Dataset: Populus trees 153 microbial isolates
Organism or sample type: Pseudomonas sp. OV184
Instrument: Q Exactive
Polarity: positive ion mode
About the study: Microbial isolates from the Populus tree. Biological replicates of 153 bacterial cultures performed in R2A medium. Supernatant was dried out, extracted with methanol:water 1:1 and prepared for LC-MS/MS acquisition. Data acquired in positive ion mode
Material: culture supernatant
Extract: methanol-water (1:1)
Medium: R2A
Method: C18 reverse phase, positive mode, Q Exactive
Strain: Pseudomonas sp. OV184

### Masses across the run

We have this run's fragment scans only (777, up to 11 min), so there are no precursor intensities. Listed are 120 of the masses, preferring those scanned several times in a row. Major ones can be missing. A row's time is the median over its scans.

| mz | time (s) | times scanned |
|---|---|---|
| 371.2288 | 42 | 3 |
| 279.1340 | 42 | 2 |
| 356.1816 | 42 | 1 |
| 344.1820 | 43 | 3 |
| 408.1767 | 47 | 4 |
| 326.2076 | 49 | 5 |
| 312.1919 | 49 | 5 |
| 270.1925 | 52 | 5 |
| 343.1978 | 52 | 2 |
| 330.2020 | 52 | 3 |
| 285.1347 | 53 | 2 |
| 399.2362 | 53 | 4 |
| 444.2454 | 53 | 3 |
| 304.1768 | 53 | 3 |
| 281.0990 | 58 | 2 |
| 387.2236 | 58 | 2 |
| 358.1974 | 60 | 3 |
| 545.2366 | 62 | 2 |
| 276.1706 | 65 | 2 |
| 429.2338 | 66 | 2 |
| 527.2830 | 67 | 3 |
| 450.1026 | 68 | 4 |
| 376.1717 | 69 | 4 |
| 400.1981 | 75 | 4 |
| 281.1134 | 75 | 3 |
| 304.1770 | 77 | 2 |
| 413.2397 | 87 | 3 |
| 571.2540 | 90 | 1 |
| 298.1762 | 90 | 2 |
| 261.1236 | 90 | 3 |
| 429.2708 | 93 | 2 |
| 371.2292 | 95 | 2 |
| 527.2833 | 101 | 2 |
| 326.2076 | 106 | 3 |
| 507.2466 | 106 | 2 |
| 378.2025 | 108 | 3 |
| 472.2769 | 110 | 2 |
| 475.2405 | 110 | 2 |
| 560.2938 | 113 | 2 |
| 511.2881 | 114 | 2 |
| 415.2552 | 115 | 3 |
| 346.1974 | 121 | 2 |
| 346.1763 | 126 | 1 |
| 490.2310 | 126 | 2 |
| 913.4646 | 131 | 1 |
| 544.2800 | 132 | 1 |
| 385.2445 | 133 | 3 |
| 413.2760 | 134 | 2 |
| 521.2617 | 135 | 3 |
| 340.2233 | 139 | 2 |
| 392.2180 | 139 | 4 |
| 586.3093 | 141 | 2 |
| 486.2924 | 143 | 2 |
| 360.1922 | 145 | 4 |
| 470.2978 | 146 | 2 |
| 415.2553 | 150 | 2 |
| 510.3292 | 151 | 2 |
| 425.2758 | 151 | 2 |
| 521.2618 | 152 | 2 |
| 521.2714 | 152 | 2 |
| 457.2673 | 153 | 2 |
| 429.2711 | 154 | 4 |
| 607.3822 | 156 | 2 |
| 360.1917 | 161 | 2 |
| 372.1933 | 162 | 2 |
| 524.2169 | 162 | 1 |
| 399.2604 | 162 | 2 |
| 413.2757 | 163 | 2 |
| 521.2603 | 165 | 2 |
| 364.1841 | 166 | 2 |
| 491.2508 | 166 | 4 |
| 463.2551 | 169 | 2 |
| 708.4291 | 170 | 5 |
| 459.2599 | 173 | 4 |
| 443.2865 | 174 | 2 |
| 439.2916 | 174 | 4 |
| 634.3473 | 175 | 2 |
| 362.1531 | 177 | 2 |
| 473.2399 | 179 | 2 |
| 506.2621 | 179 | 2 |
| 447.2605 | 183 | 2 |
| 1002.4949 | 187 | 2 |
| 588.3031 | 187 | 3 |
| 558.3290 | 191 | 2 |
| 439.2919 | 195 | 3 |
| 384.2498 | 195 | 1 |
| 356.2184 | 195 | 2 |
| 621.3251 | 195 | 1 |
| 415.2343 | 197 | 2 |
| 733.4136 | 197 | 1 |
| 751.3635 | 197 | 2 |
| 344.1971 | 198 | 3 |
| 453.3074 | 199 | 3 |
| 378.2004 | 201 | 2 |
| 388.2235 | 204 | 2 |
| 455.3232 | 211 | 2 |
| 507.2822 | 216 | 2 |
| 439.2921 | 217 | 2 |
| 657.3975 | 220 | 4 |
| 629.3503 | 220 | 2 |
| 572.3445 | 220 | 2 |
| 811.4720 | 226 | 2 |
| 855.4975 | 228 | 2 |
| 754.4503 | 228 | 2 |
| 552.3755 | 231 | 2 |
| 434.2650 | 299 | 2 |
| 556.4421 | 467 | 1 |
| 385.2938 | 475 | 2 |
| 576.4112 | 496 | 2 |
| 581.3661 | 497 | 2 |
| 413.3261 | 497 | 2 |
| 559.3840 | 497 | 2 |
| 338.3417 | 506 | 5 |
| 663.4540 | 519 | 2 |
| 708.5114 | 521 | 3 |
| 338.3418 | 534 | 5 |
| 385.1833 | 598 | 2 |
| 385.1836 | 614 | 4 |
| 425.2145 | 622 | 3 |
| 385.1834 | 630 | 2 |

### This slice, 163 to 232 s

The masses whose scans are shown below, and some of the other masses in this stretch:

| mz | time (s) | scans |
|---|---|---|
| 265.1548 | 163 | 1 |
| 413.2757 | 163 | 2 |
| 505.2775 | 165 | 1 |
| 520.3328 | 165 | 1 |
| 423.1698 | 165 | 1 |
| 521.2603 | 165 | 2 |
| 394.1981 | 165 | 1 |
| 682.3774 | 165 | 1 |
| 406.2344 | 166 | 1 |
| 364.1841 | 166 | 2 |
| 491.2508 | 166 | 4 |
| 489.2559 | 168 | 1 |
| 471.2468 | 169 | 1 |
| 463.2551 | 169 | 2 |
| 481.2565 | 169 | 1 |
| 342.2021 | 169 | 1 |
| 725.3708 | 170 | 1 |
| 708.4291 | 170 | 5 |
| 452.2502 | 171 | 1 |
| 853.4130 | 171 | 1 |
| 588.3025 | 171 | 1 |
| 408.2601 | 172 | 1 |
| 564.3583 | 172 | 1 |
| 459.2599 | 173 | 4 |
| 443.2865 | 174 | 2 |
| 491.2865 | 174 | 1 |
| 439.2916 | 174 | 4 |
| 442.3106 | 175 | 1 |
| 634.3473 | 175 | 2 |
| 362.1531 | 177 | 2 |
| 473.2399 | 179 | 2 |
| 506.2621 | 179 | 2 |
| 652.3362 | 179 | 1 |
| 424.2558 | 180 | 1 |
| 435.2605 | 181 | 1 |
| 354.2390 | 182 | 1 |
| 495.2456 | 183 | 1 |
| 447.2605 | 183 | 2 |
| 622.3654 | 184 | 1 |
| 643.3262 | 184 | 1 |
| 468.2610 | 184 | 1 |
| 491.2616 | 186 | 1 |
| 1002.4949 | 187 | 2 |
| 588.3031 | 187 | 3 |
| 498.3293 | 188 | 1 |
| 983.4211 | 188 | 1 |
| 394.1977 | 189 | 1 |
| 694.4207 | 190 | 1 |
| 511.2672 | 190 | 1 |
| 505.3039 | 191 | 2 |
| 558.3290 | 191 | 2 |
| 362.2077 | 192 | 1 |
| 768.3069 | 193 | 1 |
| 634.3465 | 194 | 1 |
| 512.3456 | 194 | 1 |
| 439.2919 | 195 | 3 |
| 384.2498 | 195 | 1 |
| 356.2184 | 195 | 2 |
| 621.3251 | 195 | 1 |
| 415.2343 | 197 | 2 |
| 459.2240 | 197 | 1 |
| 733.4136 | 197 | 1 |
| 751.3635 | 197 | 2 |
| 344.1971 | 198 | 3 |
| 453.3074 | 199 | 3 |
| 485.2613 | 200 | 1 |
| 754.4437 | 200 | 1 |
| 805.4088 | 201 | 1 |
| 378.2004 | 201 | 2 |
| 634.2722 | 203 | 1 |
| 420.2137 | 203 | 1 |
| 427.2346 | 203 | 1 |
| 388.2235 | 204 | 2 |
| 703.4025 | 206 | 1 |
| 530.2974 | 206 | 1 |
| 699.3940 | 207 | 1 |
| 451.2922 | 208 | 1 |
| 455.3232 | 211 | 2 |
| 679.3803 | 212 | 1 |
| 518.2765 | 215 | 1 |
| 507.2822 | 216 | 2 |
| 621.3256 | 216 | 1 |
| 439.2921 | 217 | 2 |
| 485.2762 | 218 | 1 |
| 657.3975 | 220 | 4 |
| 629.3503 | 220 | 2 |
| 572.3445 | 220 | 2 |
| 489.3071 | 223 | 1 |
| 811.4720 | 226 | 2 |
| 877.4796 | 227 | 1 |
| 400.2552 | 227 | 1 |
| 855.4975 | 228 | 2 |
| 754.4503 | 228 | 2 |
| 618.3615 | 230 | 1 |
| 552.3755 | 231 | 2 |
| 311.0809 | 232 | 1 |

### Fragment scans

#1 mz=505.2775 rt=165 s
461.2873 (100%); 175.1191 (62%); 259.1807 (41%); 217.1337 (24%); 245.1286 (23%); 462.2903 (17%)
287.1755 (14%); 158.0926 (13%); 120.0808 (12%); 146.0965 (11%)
Best ion formula, uncertain: C24H37N6O6+.
Peak assignments:
m/z 146.0965 C10H12N+
m/z 158.0926 C6H12N3O2+
m/z 175.1191 C6H15N4O2+
m/z 217.1337 C13H17N2O+
m/z 245.1286 C14H17N2O2+
m/z 259.1807 C16H23N2O+
m/z 287.1755 C17H23N2O2+
m/z 461.2873 C23H37N6O4+ (loss of CO2)

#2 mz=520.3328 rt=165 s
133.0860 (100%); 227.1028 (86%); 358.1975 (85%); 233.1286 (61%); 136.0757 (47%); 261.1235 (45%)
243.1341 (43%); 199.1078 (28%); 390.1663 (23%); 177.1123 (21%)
Composition C22H50NO12+; not identified further. Much of the strong signal is not assigned to this ion.

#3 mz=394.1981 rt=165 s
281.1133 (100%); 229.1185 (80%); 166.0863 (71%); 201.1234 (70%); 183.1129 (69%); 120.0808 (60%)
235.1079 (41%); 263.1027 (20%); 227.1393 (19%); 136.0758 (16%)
[M+H]+ of C19H27N3O6; a weak lead is Leu-Asp-Phe, CC(C)CC(N)C(=O)NC(CC(=O)O)C(=O)NC(Cc1ccccc1)C(=O)O or something close to it.
Peak assignments:
m/z 136.0758 C8H10NO+
m/z 166.0863 C9H12NO2+
m/z 183.1129 C9H15N2O2+
m/z 201.1234 C9H17N2O3+
m/z 227.1393 C11H19N2O3+
m/z 229.1185 C10H17N2O4+
m/z 235.1079 C12H15N2O3+
m/z 263.1027 C13H15N2O4+
m/z 281.1133 C13H17N2O5+

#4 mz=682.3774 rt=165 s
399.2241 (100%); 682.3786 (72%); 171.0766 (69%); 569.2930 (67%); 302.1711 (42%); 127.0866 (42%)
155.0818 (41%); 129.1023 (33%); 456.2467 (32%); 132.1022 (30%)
Fragments with one fitting formula: 171.0766 C7H11N2O3+, 155.0818 C7H11N2O2+, 132.1022 C6H14NO2+, 127.0866 C6H11N2O+.

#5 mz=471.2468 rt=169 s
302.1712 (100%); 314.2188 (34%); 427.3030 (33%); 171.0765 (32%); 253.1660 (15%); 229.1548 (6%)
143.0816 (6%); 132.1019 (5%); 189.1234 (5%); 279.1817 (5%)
Best ion formula, uncertain: C21H35N4O8+. A better scan would help confirm this.
Peak assignments:
m/z 132.1019 C6H14NO2+
m/z 143.0816 C6H11N2O2+
m/z 171.0765 C7H11N2O3+
m/z 189.1234 C8H17N2O3+
m/z 229.1548 C11H21N2O3+
m/z 253.1660 C12H21N4O2+
m/z 279.1817 C14H23N4O2+
m/z 302.1712 C13H24N3O5+

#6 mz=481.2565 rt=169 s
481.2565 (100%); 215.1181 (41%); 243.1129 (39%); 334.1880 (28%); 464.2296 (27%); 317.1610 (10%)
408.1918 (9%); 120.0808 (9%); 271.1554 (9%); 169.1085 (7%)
Best ion formula, uncertain: C25H33N6O4+.
Peak assignments:
m/z 169.1085 C7H13N4O+
m/z 215.1181 C13H15N2O+
m/z 243.1129 C14H15N2O2+
m/z 271.1554 C15H19N4O+
m/z 317.1610 C16H21N4O3+
m/z 334.1880 C16H24N5O3+
m/z 408.1918 C23H26N3O4+ (loss of C2H7N3)
m/z 464.2296 C25H30N5O4+ (loss of NH3)
m/z 481.2565 C25H33N6O4+ (precursor)

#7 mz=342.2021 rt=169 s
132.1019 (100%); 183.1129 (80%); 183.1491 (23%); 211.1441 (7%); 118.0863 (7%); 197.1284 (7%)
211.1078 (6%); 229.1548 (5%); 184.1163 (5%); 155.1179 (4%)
Ion C16H28N3O5+, likely [M+H]+ of C16H27N3O5; structure open.
Peak assignments:
m/z 118.0863 C5H12NO2+
m/z 132.1019 C6H14NO2+
m/z 183.1129 C9H15N2O2+
m/z 183.1491 C10H19N2O+
m/z 197.1284 C10H17N2O2+
m/z 211.1078 C10H15N2O3+
m/z 211.1441 C11H19N2O2+
m/z 229.1548 C11H21N2O3+

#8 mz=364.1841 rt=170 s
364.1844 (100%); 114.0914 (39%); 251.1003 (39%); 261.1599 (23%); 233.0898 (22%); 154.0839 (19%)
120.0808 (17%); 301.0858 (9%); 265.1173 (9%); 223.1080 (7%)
Elutes with scan 7, and together they fit one molecule, C16H27N3O5, as [M+H]+ there and [M+Na]+ here. So this ion is probably C16H27N3NaO5+.
Peak assignments:
m/z 114.0914 C6H12NO+
m/z 154.0839 C6H13NNaO2+
m/z 223.1080 C11H15N2O3+
m/z 233.0898 C10H14N2NaO3+
m/z 251.1003 C10H16N2NaO4+
m/z 261.1599 C15H21N2O2+
m/z 364.1844 C16H27N3NaO5+ (precursor)

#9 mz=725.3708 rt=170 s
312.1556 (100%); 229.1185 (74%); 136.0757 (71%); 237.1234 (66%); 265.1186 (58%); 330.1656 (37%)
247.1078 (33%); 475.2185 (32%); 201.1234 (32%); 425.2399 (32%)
Best ion formula, uncertain: C33H53N6O12+.
Peak assignments:
m/z 136.0757 C8H10NO+
m/z 201.1234 C9H17N2O3+
m/z 229.1185 C10H17N2O4+
m/z 237.1234 C12H17N2O3+
m/z 247.1078 C13H15N2O3+
m/z 265.1186 C13H17N2O4+
m/z 312.1556 C14H22N3O5+
m/z 330.1656 C14H24N3O6+
Structure candidates for C33H52N6O12 [M+H]+, most likely first:
CCC(C)C(NC(=O)C(N)C(C)O)C(=O)NC(C(=O)NC(Cc1ccc(O)cc1)C(=O)NC(CC(=O)O)C(=O)NC(CC(C)C)C(=O)O)C(C)O (38%)
none of these (62%)

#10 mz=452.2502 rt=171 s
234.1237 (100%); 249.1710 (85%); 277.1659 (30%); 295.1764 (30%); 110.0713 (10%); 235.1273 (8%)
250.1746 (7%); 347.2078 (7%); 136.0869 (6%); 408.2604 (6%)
Best ion formula, uncertain: C21H34N5O6+.
Peak assignments:
m/z 110.0713 C5H8N3+
m/z 136.0869 C7H10N3+
m/z 234.1237 C12H16N3O2+
m/z 249.1710 C13H21N4O+
m/z 277.1659 C14H21N4O2+
m/z 295.1764 C14H23N4O3+
m/z 347.2078 C18H27N4O3+
m/z 408.2604 C20H34N5O4+ (loss of CO2)

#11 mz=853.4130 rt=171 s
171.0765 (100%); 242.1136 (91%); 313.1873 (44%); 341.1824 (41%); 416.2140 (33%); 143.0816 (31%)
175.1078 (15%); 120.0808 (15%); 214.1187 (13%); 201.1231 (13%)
Fragments with one fitting formula: 171.0765 C7H11N2O3+, 143.0816 C6H11N2O2+.

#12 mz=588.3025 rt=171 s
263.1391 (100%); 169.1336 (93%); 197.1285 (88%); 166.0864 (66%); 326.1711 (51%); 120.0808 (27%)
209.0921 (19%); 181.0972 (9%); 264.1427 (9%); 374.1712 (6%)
Likely CC(C)C(NC(=O)C1CCCN1)C(=O)NC(CCC(=O)O)C(=O)N1CCCC1C(=O)NC(Cc1ccccc1)C(=O)O or a close isomer (C29H41N5O8, [M+H]+). Likely class: Polypeptides.
Peak assignments:
m/z 166.0864 C9H12NO2+
m/z 169.1336 C9H17N2O+
m/z 181.0972 C9H13N2O2+
m/z 197.1285 C10H17N2O2+
m/z 209.0921 C10H13N2O3+
m/z 263.1391 C14H19N2O3+
m/z 326.1711 C15H24N3O5+
m/z 374.1712 C19H24N3O5+

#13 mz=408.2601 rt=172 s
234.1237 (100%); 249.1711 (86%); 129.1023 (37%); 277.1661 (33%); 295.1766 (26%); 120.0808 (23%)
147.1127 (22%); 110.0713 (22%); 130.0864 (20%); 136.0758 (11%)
Ion C20H34N5O4+, likely [M+H]+ of C20H33N5O4; structure open.
Peak assignments:
m/z 110.0713 C5H8N3+
m/z 130.0864 C6H12NO2+
m/z 136.0758 C8H10NO+
m/z 147.1127 C6H15N2O2+
m/z 234.1237 C12H16N3O2+
m/z 249.1711 C13H21N4O+
m/z 277.1661 C14H21N4O2+
m/z 295.1766 C14H23N4O3+

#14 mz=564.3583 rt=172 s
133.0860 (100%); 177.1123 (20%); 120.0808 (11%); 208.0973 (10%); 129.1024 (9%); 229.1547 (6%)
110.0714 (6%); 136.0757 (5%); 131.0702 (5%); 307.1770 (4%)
[M+NH4]+ of C24H50O13, probably dodecaethylene glycol, OCCOCCOCCOCCOCCOCCOCCOCCOCCOCCOCCOCCO. Likely class: Organooxygen compounds.
Peak assignments:
m/z 131.0702 C6H11O3+
m/z 133.0860 C6H13O3+ (piece *CCOCCOCCO)
m/z 177.1123 C8H17O4+ (piece *CCOCCOCCOCCO)
m/z 208.0973 C11H14NO3+
Structure candidates for C24H50O13 [M+NH4]+, most likely first:
dodecaethylene glycol, OCCOCCOCCOCCOCCOCCOCCOCCOCCOCCOCCOCCO (82%)
none of these (18%)

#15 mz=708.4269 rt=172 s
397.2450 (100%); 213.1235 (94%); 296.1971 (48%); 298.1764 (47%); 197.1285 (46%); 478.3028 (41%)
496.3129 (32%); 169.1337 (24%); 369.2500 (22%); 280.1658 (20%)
Likely CC(C)C(NC(=O)C(NC(=O)C1CCCN1C(=O)C(N)C(C)O)C(C)C)C(=O)NC(C(=O)N1CCCC1C(=O)N1CCCC1C(=O)O)C(C)C or a close isomer (C34H57N7O9, [M+H]+). Likely class: Polypeptides.
Peak assignments:
m/z 169.1337 C9H17N2O+
m/z 197.1285 C10H17N2O2+
m/z 213.1235 C10H17N2O3+
m/z 280.1658 C14H22N3O3+
m/z 296.1971 C15H26N3O3+
m/z 298.1764 C14H24N3O4+
m/z 496.3129 C24H42N5O6+

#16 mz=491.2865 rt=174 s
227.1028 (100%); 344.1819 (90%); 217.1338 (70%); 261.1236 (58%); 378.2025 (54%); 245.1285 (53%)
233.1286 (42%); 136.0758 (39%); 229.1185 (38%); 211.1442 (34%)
Ion C25H39N4O6+, likely [M+H]+ of C25H38N4O6; structure open.
Peak assignments:
m/z 136.0758 C8H10NO+
m/z 211.1442 C11H19N2O2+
m/z 217.1338 C13H17N2O+
m/z 227.1028 C10H15N2O4+
m/z 229.1185 C10H17N2O4+
m/z 233.1286 C13H17N2O2+
m/z 245.1285 C14H17N2O2+
m/z 261.1236 C14H17N2O3+
m/z 344.1819 C15H26N3O6+
m/z 378.2025 C19H28N3O5+

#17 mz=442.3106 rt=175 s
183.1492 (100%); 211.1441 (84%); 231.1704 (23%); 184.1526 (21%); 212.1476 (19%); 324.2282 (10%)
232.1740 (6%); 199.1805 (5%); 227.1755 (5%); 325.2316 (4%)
Best ion formula, uncertain: C22H41N4O5+. What was isolated is the M+1 isotope of that ion.

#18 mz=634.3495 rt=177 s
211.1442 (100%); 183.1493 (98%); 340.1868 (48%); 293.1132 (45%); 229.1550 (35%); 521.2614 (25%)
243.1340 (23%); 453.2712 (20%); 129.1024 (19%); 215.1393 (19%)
Candidate ion formulas, none certain: C36H48N3O7+ 0.16.

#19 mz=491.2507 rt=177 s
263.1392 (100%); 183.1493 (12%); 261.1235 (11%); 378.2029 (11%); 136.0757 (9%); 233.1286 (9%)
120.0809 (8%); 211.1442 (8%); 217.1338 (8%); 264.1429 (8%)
[M+H]+ of C24H34N4O7; a weak lead is CCC(C)C(NC(=O)C(N)CC(=O)O)C(=O)N1CCCC1C(=O)NC(Cc1ccccc1)C(=O)O or something close to it.
Peak assignments:
m/z 136.0757 C8H10NO+
m/z 183.1493 C10H19N2O+
m/z 211.1442 C11H19N2O2+
m/z 217.1338 C13H17N2O+
m/z 233.1286 C13H17N2O2+
m/z 261.1235 C14H17N2O3+
m/z 263.1392 C14H19N2O3+
m/z 378.2029 C19H28N3O5+

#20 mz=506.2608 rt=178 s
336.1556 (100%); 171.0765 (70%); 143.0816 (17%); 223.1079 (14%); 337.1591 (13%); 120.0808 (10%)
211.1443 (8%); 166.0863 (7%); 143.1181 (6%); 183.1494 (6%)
Fragments with one fitting formula: 171.0765 C7H11N2O3+, 143.1181 C7H15N2O+, 143.0816 C6H11N2O2+. Candidate ion formulas, none certain: C24H36N5O7+ 0.26.

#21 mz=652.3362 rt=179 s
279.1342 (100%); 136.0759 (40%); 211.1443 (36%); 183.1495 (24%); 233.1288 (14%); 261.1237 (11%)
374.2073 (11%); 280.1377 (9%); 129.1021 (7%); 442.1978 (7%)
[M+H]+ of C34H45N5O8; a weak lead is CC(C)CC(N)C(=O)N1CCCC1C(=O)NC(Cc1ccc(O)cc1)C(=O)N1CCCC1C(=O)NC(Cc1ccc(O)cc1)C(=O)O or something close to it.
Peak assignments:
m/z 136.0759 C8H10NO+
m/z 183.1495 C10H19N2O+
m/z 211.1443 C11H19N2O2+
m/z 233.1288 C13H17N2O2+
m/z 261.1237 C14H17N2O3+
m/z 279.1342 C14H19N2O4+
m/z 374.2073 C20H28N3O4+
m/z 442.1978 C23H28N3O6+
Structure candidates for C34H45N5O8 [M+H]+, most likely first:
CC(C)CC(N)C(=O)N1CCCC1C(=O)NC(Cc1ccc(O)cc1)C(=O)N1CCCC1C(=O)NC(Cc1ccc(O)cc1)C(=O)O (24%)
CCC(C)C(N)C(=O)N1CCCC1C(=O)NC(Cc1ccc(O)cc1)C(=O)N1CCCC1C(=O)NC(Cc1ccc(O)cc1)C(=O)O (in silico) (4%)
none of these (72%)

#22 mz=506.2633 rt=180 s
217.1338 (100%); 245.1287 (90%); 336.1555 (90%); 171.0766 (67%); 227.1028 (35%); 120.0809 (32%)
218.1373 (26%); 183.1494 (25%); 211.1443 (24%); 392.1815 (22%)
Fragments with one fitting formula: 171.0766 C7H11N2O3+.

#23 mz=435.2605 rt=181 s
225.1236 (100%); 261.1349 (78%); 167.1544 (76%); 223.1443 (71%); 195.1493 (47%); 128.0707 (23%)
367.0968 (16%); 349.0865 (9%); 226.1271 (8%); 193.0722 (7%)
Ion C22H35N4O5+, likely [M+H]+ of C22H34N4O5; structure open.
Peak assignments:
m/z 128.0707 C6H10NO2+
m/z 167.1544 C10H19N2+
m/z 193.0722 C8H9N4O2+
m/z 195.1493 C11H19N2O+
m/z 223.1443 C12H19N2O2+
m/z 225.1236 C11H17N2O3+
m/z 261.1349 C13H17N4O2+

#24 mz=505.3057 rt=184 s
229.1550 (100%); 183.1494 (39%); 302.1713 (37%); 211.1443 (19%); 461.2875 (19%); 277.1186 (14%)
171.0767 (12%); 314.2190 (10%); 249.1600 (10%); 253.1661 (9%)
Fragments with one fitting formula: 171.0767 C7H11N2O3+. Candidate ion formulas, none certain: C23H45N4O6S+ 0.26.

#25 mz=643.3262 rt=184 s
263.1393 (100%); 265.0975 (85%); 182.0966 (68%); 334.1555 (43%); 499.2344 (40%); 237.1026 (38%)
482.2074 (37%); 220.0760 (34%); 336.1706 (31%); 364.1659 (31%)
No confident match or formula.

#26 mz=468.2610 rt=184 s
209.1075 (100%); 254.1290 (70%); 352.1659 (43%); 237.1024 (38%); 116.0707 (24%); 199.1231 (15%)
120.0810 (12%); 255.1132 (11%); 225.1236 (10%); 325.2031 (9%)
Best ion formula, uncertain: C25H34N5O4+.
Peak assignments:
m/z 116.0707 C5H10NO2+
m/z 199.1231 C13H15N2+
m/z 209.1075 C14H13N2+
m/z 225.1236 C11H17N2O3+
m/z 237.1024 C15H13N2O+
m/z 254.1290 C15H16N3O+
m/z 255.1132 C15H15N2O2+
m/z 325.2031 C19H25N4O+
m/z 352.1659 C20H22N3O3+

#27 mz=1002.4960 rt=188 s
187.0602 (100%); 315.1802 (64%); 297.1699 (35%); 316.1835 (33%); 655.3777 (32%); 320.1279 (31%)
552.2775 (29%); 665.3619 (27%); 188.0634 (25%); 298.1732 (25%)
No confident match or formula.

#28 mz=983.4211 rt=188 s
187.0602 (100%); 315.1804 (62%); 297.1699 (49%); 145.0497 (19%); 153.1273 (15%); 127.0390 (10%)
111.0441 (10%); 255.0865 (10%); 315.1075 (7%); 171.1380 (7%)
Ion C54H59N6O12+, likely [2M+H]+ of C27H29N3O6; structure open. This ion alone may not settle the call.
Peak assignments:
m/z 111.0441 C6H7O2+
m/z 127.0390 C6H7O3+
m/z 145.0497 C6H9O4+
m/z 153.1273 C10H17O+
m/z 171.1380 C10H19O2+
m/z 187.0602 C8H11O5+
m/z 255.0865 C12H15O6+
m/z 297.1699 C16H25O5+
m/z 315.1075 C14H19O8+
m/z 315.1804 C16H27O6+

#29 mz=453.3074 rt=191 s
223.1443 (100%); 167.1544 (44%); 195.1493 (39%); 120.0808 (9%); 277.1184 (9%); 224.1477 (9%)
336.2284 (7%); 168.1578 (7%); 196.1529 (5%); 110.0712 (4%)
Ion C23H41N4O5+, likely [M+H]+ of C23H40N4O5; structure open.
Peak assignments:
m/z 167.1544 C10H19N2+
m/z 195.1493 C11H19N2O+
m/z 223.1443 C12H19N2O2+
m/z 336.2284 C18H30N3O3+

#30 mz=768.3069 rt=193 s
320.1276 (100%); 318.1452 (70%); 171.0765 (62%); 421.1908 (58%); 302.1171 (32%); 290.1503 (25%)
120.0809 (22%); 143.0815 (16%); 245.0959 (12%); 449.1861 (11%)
Ion C33H50N7O10S2+, likely [M+H]+ of C33H49N7O10S2; structure open.
Peak assignments:
m/z 143.0815 C6H11N2O2+
m/z 171.0765 C7H11N2O3+
m/z 290.1503 C15H20N3O3+
Structure candidates for C33H49N7O10S2 [M+H]+, most likely first:
CSCCC(N)C(=O)N1CC(O)CC1C(=O)NCC(=O)NC(Cc1ccccc1)C(=O)N1CC(O)CC1C(=O)NCC(=O)NC(CCSC)C(=O)O (in silico) (13%)
none of these (87%)

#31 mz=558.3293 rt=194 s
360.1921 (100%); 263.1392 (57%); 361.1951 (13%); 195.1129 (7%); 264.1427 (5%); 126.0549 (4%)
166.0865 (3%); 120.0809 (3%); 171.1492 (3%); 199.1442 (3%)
Likely CC(C)C(N)C(=O)NC(C(=O)N1CCCC1C(=O)N1CCCC1C(=O)NC(Cc1ccccc1)C(=O)O)C(C)C or a close isomer (C29H43N5O6, [M+H]+). Likely class: Polypeptides.
Peak assignments:
m/z 195.1129 C10H15N2O2+
m/z 263.1392 C14H19N2O3+
m/z 360.1921 C19H26N3O4+

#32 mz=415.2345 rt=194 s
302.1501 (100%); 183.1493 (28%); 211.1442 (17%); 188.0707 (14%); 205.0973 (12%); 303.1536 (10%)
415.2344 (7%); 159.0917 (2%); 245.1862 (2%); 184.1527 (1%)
Ion C22H31N4O4+, likely [M+H]+ of C22H30N4O4; structure open. Likely class: Carboxylic acids and derivatives.
Peak assignments:
m/z 183.1493 C10H19N2O+
m/z 188.0707 C11H10NO2+
m/z 205.0973 C11H13N2O2+
m/z 211.1442 C11H19N2O2+
m/z 302.1501 C16H20N3O3+
m/z 415.2344 C22H31N4O4+ (precursor)
Structure candidates for C22H30N4O4 [M+H]+, most likely first:
CC(C)CC(N)C(=O)N1CCCC1C(=O)NC(Cc1c[nH]c2ccccc12)C(=O)O (11%)
CCC(C)C(N)C(=O)N1CCCC1C(=O)NC(Cc1c[nH]c2ccccc12)C(=O)O (6%)
none of these (83%)

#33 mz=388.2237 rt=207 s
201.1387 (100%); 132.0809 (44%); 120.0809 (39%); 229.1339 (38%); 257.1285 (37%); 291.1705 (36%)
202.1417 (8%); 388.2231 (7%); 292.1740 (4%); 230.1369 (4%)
Ion C21H30N3O4+, likely [M+H]+ of C21H29N3O4; structure open. Likely class: Carboxylic acids and derivatives.
Peak assignments:
m/z 132.0809 C9H10N+
m/z 201.1387 C13H17N2+
m/z 229.1339 C14H17N2O+
m/z 257.1285 C15H17N2O2+
m/z 291.1705 C16H23N2O3+ (loss of C5H7NO)
m/z 388.2231 C21H30N3O4+ (precursor)

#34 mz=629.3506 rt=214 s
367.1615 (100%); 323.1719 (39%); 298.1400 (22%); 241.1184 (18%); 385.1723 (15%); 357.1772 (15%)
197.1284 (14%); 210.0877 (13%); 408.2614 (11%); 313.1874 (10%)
Best ion formula, uncertain: C28H49N6O10+.
Peak assignments:
m/z 197.1284 C10H17N2O2+
m/z 210.0877 C9H12N3O3+
m/z 241.1184 C11H17N2O4+
m/z 298.1400 C13H20N3O5+
m/z 313.1874 C14H25N4O4+
m/z 323.1719 C15H23N4O4+
m/z 357.1772 C15H25N4O6+
m/z 385.1723 C16H25N4O7+
m/z 408.2614 C20H34N5O4+

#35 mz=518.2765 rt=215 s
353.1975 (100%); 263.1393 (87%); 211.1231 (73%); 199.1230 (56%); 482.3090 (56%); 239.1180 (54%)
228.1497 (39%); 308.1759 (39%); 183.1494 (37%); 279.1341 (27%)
Best ion formula, uncertain: C29H36N5O4+.
Peak assignments:
m/z 183.1494 C10H19N2O+
m/z 199.1230 C13H15N2+
m/z 211.1231 C14H15N2+
m/z 228.1497 C14H18N3+
m/z 239.1180 C15H15N2O+
m/z 263.1393 C14H19N2O3+
m/z 279.1341 C14H19N2O4+
m/z 308.1759 C19H22N3O+
m/z 353.1975 C20H25N4O2+

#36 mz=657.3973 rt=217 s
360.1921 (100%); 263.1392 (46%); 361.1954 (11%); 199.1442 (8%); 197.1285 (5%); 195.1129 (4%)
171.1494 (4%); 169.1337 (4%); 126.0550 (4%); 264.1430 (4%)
Likely CC(C)C(N)C(=O)NC(C(=O)NC(C(=O)N1CCCC1C(=O)N1CCCC1C(=O)NC(Cc1ccccc1)C(=O)O)C(C)C)C(C)C or a close isomer (C34H52N6O7, [M+H]+). Likely class: Polypeptides.
Peak assignments:
m/z 171.1494 C9H19N2O+
m/z 195.1129 C10H15N2O2+
m/z 197.1285 C10H17N2O2+
m/z 199.1442 C10H19N2O2+
m/z 263.1392 C14H19N2O3+
m/z 360.1921 C19H26N3O4+

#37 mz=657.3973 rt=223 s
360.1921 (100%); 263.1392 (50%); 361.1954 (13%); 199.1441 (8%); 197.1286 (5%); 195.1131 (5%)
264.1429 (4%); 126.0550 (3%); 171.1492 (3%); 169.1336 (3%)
Likely CC(C)C(N)C(=O)NC(C(=O)NC(C(=O)N1CCCC1C(=O)N1CCCC1C(=O)NC(Cc1ccccc1)C(=O)O)C(C)C)C(C)C or a close isomer (C34H52N6O7, [M+H]+). Likely class: Polypeptides.
Peak assignments:
m/z 195.1131 C10H15N2O2+
m/z 197.1286 C10H17N2O2+
m/z 199.1441 C10H19N2O2+
m/z 263.1392 C14H19N2O3+
m/z 360.1921 C19H26N3O4+

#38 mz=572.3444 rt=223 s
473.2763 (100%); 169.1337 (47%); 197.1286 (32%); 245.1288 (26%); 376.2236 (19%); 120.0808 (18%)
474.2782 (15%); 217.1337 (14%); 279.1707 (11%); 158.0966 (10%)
[M+H]+ of C30H45N5O6; a weak lead is CC(C)CC(NC(=O)C(Cc1ccccc1)NC(=O)C1CCCN1C(=O)C1CCCN1C(=O)C(N)C(C)C)C(=O)O or something close to it. Likely class: Polypeptides.
Peak assignments:
m/z 158.0966 C11H12N+
m/z 169.1337 C9H17N2O+
m/z 197.1286 C10H17N2O2+
m/z 217.1337 C13H17N2O+
m/z 245.1288 C14H17N2O2+
m/z 279.1707 C15H23N2O3+
m/z 376.2236 C20H30N3O4+
m/z 473.2763 C25H37N4O5+ (loss of C5H9NO)

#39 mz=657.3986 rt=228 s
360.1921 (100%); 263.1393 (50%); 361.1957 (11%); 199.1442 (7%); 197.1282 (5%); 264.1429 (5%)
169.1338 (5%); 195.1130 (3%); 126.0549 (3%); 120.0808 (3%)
Likely CC(C)C(N)C(=O)NC(C(=O)NC(C(=O)N1CCCC1C(=O)N1CCCC1C(=O)NC(Cc1ccccc1)C(=O)O)C(C)C)C(C)C or a close isomer (C34H52N6O7, [M+H]+). Likely class: Polypeptides.
Peak assignments:
m/z 169.1338 C9H17N2O+
m/z 197.1282 C10H17N2O2+
m/z 199.1442 C10H19N2O2+
m/z 263.1393 C14H19N2O3+
m/z 360.1921 C19H26N3O4+

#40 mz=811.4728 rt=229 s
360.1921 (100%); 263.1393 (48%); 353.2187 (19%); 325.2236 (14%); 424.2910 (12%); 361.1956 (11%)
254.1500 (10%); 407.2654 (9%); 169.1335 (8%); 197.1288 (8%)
Best ion formula, uncertain: C41H63N8O9+.
Peak assignments:
m/z 169.1335 C9H17N2O+
m/z 197.1288 C10H17N2O2+
m/z 254.1500 C12H20N3O3+
m/z 263.1393 C14H19N2O3+
m/z 325.2236 C16H29N4O3+

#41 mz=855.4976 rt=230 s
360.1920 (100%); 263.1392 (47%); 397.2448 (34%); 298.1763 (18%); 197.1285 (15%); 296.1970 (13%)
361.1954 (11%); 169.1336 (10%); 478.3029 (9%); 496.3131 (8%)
[M+H]+ of C43H66N8O10; a weak lead is CC(C)C(NC(=O)C(NC(=O)C1CCCN1C(=O)C(N)C(C)O)C(C)C)C(=O)NC(C(=O)N1CCCC1C(=O)N1CCCC1C(=O)NC(Cc1ccccc1)C(=O)O)C(C)C or something close to it. Likely class: Polypeptides.
Peak assignments:
m/z 169.1336 C9H17N2O+
m/z 197.1285 C10H17N2O2+
m/z 263.1392 C14H19N2O3+
m/z 296.1970 C15H26N3O3+
m/z 298.1763 C14H24N3O4+

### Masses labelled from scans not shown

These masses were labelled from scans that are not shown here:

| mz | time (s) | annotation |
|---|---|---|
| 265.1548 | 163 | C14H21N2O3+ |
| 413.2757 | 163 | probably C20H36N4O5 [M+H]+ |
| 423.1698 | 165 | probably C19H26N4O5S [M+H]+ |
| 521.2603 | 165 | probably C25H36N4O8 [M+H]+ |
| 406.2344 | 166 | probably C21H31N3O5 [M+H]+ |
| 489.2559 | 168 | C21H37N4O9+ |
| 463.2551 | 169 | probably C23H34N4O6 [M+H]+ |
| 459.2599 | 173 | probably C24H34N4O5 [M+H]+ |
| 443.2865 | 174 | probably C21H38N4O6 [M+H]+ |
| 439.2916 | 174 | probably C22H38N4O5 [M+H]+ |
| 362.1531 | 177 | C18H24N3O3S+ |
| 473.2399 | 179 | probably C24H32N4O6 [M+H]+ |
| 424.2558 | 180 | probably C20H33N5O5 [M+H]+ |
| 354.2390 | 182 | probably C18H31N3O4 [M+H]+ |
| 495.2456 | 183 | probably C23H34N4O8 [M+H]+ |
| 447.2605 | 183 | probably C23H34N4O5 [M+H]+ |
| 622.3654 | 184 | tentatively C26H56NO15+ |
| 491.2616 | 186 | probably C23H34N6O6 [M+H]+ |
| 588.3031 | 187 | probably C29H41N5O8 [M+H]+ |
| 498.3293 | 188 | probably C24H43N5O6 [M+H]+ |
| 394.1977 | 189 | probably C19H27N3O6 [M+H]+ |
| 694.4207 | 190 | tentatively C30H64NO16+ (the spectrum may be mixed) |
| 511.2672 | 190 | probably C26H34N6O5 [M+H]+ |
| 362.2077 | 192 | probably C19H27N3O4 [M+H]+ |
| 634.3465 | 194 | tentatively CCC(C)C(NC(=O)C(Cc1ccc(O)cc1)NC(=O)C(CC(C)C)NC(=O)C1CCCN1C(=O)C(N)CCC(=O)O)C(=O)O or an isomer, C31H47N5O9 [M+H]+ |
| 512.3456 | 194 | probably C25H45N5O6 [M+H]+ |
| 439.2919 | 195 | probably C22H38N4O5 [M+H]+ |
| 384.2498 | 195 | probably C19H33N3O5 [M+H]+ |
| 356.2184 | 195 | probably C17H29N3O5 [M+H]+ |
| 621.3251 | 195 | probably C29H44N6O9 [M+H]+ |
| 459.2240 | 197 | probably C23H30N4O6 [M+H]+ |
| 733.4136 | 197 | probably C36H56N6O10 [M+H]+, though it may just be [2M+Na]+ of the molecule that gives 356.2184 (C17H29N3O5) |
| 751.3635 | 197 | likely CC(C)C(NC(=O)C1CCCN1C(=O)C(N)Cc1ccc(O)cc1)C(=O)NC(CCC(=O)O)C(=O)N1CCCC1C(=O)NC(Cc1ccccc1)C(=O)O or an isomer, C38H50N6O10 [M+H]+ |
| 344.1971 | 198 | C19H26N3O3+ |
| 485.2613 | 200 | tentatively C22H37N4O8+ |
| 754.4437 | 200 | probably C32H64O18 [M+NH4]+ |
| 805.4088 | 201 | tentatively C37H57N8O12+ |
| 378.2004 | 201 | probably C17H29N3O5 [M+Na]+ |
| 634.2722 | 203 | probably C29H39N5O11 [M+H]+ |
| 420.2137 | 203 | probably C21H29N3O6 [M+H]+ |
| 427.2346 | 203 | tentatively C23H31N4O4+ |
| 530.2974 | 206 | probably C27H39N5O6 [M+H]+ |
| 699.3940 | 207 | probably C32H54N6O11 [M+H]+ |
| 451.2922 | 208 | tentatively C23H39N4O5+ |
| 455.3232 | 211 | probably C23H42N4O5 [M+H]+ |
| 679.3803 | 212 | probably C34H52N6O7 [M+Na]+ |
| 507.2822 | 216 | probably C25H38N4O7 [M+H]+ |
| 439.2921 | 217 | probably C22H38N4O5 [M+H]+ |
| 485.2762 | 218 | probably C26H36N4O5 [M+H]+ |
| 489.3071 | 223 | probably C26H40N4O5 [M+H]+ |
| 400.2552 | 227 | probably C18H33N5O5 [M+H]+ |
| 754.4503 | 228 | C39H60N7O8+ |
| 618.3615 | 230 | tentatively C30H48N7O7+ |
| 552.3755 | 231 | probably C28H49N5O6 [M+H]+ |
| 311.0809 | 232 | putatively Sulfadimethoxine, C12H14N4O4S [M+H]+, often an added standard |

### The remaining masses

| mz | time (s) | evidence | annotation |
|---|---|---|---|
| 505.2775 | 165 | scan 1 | tentatively C24H37N6O6+ |
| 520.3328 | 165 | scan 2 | probably C22H50NO12+ (the spectrum may be mixed) |
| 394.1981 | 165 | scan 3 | tentatively Leu-Asp-Phe or an isomer, C19H27N3O6 [M+H]+ |
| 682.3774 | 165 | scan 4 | unlabelled |
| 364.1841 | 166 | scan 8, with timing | probably [M+Na]+ of the molecule that gives 342.2021 (C16H27N3O5) |
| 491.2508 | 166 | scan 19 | tentatively CCC(C)C(NC(=O)C(N)CC(=O)O)C(=O)N1CCCC1C(=O)NC(Cc1ccccc1)C(=O)O or an isomer, C24H34N4O7 [M+H]+ |
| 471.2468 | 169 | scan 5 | tentatively C21H35N4O8+ |
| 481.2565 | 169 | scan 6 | tentatively C25H33N6O4+ |
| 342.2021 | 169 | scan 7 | probably C16H27N3O5 [M+H]+ |
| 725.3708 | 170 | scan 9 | tentatively C33H53N6O12+ |
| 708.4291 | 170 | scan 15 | likely CC(C)C(NC(=O)C(NC(=O)C1CCCN1C(=O)C(N)C(C)O)C(C)C)C(=O)NC(C(=O)N1CCCC1C(=O)N1CCCC1C(=O)O)C(C)C or an isomer, C34H57N7O9 [M+H]+ |
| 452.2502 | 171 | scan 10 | tentatively C21H34N5O6+ |
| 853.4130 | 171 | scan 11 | unlabelled |
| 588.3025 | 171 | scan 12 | likely CC(C)C(NC(=O)C1CCCN1)C(=O)NC(CCC(=O)O)C(=O)N1CCCC1C(=O)NC(Cc1ccccc1)C(=O)O or an isomer, C29H41N5O8 [M+H]+ |
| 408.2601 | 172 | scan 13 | probably C20H33N5O4 [M+H]+ |
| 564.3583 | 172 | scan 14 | likely dodecaethylene glycol, C24H50O13 [M+NH4]+, usually a lab contaminant |
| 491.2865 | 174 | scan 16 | probably C25H38N4O6 [M+H]+ |
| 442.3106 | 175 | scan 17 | perhaps an isotope peak of C22H41N4O5+ |
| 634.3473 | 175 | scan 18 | unlabelled |
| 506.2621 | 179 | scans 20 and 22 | unlabelled |
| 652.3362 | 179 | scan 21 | tentatively CC(C)CC(N)C(=O)N1CCCC1C(=O)NC(Cc1ccc(O)cc1)C(=O)N1CCCC1C(=O)NC(Cc1ccc(O)cc1)C(=O)O or an isomer, C34H45N5O8 [M+H]+ |
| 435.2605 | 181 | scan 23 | probably C22H34N4O5 [M+H]+ |
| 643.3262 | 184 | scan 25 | unlabelled |
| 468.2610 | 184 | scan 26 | tentatively C25H34N5O4+ |
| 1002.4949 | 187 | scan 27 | unlabelled |
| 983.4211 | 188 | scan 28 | probably C27H29N3O6 [2M+H]+ |
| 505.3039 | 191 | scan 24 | unlabelled |
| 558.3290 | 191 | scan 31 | likely CC(C)C(N)C(=O)NC(C(=O)N1CCCC1C(=O)N1CCCC1C(=O)NC(Cc1ccccc1)C(=O)O)C(C)C or an isomer, C29H43N5O6 [M+H]+ |
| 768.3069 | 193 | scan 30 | probably C33H49N7O10S2 [M+H]+ |
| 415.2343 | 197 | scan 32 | probably C22H30N4O4 [M+H]+ |
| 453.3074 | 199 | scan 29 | probably C23H40N4O5 [M+H]+ |
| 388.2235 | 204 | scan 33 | probably C21H29N3O4 [M+H]+ |
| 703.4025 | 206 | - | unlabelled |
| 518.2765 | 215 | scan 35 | tentatively C29H36N5O4+ |
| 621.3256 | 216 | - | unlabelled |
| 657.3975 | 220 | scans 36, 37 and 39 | likely CC(C)C(N)C(=O)NC(C(=O)NC(C(=O)N1CCCC1C(=O)N1CCCC1C(=O)NC(Cc1ccccc1)C(=O)O)C(C)C)C(C)C or an isomer, C34H52N6O7 [M+H]+ |
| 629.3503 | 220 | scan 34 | tentatively C28H49N6O10+ |
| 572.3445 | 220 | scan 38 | tentatively CC(C)CC(NC(=O)C(Cc1ccccc1)NC(=O)C1CCCN1C(=O)C1CCCN1C(=O)C(N)C(C)C)C(=O)O or an isomer, C30H45N5O6 [M+H]+ |
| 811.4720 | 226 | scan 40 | tentatively C41H63N8O9+ |
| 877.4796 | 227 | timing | probably [M+Na]+ of the molecule that gives 855.4975 (C43H66N8O10) |
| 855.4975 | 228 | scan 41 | tentatively CC(C)C(NC(=O)C(NC(=O)C1CCCN1C(=O)C(N)C(C)O)C(C)C)C(=O)NC(C(=O)N1CCCC1C(=O)N1CCCC1C(=O)NC(Cc1ccccc1)C(=O)O)C(C)C or an isomer, C43H66N8O10 [M+H]+ |

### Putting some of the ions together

- At 169 s, 2 masses probably come from one molecule, C16H27N3O5: 342.2021 [M+H]+ and 364.1841 [M+Na]+.
- At 228 s, 2 masses probably come from one molecule, tentatively CC(C)C(NC(=O)C(NC(=O)C1CCCN1C(=O)C(N)C(C)O)C(C)C)C(=O)NC(C(=O)N1CCCC1C(=O)N1CCCC1C(=O)NC(Cc1ccccc1)C(=O)O)C(C)C or an isomer (C43H66N8O10): 855.4975 [M+H]+ and 877.4796 [M+Na]+.